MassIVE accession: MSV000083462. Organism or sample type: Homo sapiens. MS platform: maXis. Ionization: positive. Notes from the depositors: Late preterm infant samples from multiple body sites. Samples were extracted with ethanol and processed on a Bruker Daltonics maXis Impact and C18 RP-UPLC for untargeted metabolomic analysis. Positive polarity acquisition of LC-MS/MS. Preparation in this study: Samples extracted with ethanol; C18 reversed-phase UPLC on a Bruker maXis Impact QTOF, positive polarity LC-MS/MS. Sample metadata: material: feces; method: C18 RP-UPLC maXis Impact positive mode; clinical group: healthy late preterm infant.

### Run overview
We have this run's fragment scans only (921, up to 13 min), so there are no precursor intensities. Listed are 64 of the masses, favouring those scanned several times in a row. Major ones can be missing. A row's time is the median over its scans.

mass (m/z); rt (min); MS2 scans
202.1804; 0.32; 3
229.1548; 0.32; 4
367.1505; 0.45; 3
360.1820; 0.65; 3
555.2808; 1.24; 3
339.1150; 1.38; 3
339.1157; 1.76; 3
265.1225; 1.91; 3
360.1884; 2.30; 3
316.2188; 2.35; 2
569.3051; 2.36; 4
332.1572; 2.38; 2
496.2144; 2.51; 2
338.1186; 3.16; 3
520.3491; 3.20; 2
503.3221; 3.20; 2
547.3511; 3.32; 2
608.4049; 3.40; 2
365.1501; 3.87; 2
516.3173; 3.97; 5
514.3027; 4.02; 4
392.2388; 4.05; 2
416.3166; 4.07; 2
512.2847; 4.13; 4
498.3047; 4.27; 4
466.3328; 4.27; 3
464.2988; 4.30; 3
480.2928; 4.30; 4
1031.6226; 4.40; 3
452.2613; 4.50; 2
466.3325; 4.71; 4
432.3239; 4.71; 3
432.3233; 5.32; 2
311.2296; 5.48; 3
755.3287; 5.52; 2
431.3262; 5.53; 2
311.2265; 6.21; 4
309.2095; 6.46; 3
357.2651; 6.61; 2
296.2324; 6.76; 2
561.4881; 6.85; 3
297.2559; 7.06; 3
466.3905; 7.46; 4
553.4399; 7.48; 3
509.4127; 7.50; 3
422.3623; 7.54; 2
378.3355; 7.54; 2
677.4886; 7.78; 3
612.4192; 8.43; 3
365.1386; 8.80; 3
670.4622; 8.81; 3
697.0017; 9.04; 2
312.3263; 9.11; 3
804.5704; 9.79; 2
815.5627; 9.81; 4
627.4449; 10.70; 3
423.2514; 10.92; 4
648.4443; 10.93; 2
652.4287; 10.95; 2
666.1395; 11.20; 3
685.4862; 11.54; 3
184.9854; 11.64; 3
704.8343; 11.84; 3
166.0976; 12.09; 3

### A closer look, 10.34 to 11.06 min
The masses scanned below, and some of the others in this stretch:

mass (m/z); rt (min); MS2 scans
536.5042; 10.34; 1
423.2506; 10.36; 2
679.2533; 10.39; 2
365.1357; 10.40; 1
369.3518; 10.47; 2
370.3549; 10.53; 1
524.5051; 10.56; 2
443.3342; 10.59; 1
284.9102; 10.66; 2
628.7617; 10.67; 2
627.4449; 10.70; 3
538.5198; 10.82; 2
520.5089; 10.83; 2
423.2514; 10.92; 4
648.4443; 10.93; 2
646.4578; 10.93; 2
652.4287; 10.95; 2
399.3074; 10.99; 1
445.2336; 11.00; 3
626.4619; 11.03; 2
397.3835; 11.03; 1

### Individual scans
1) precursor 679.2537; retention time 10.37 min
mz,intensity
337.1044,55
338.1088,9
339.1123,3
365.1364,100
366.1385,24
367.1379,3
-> Tentative formulas, best first: C26H44N2NaO17+, score 0.09. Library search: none.

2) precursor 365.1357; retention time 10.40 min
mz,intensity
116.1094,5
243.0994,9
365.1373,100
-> Ion formula probably C20H22NaO5+. This scan alone may not settle the call.

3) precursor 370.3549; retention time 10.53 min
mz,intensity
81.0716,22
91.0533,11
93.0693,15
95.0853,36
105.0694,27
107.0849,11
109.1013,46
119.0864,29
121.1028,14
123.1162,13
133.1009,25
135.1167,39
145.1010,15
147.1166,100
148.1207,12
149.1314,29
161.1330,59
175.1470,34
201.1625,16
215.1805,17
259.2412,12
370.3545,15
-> Ion formula probably C27H45+. The selected precursor is its M+1 isotope peak.

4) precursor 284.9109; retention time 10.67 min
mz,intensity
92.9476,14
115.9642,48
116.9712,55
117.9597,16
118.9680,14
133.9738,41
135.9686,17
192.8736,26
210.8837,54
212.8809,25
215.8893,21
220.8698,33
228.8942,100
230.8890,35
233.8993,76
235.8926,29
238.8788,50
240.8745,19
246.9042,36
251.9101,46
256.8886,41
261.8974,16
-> Likely inorganic or metal-containing ion.

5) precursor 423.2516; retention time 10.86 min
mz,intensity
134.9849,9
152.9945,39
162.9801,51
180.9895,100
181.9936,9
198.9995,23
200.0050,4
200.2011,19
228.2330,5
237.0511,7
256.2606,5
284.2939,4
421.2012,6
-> Assigned product ions: 237.0511 C8H14O6P+, 198.9995 C4H8O7P+, 180.9895 C4H6O6P+, 162.9801 C4H4O5P+, 152.9945 C3H6O5P+, 134.9849 C3H4O4P+. Tentatively dibutyl 2-dibutoxyphosphorylbutanedioate, CCCCOC(=O)CC(C(=O)OCCCC)P(=O)(OCCCC)OCCCC (C20H39O7P, [M+H]+).
Chance of each structure for C20H39O7P [M+H]+: dibutyl 2-dibutoxyphosphorylbutanedioate, CCCCOC(=O)CC(C(=O)OCCCC)P(=O)(OCCCC)OCCCC 0.62; none of these 0.38

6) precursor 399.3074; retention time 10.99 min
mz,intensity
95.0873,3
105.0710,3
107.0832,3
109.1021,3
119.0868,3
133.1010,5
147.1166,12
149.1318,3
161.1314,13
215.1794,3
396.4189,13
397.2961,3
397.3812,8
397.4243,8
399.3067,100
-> Low-mass fragments fit 147.1166 C11H15+, 133.1010 C10H13+, 119.0868 C9H11+, 109.1021 C8H13+, 105.0710 C8H9+. No formula scored well. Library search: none.

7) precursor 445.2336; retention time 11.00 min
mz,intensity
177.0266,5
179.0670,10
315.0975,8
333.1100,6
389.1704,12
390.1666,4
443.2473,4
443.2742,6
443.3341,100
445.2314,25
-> Neutral losses: C4H8 to 389.1704. Ion formula C20H39NaO7P+; adduct and structure open. Another ion of the same compound would help confirm this. Much of the strong signal is not assigned to this ion.

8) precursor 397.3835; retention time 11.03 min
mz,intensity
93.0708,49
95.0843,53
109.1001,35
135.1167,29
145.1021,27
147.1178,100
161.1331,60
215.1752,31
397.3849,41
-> Fragment formulas: 161.1331 C12H17+, 147.1178 C11H15+, 93.0708 C7H9+. Ion formula probably C29H49+.

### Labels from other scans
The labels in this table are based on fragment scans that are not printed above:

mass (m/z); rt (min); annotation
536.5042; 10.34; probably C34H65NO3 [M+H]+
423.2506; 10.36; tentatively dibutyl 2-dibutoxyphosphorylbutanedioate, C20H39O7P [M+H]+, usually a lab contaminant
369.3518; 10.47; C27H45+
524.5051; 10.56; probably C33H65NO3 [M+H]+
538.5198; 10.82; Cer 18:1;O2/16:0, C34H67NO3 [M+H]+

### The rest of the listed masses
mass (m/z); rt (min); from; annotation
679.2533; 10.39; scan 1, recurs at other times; unknown (perhaps background, or a peak's tail)
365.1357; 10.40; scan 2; tentatively C20H22NaO5+
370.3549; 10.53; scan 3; perhaps an isotope peak of C27H45+
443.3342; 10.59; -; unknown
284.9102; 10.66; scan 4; probably an inorganic or metal-containing ion
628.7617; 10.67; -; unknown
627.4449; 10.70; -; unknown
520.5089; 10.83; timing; probably [M+H-H2O]+ of the molecule that gives 538.5198 (Cer 18:1;O2/16:0)
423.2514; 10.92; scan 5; tentatively dibutyl 2-dibutoxyphosphorylbutanedioate, C20H39O7P [M+H]+, usually a lab contaminant
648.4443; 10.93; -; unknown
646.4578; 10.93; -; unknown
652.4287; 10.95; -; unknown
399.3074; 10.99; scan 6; unknown
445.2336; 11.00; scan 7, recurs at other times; probably C20H39NaO7P+ (the spectrum may be mixed) (perhaps background, or a peak's tail)
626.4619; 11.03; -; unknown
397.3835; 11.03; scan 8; tentatively C29H49+

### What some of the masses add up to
- At 10.82 min, 2 masses probably come from one molecule, Cer 18:1;O2/16:0 (C34H67NO3): 538.5198 [M+H]+ and 520.5089 [M+H-H2O]+.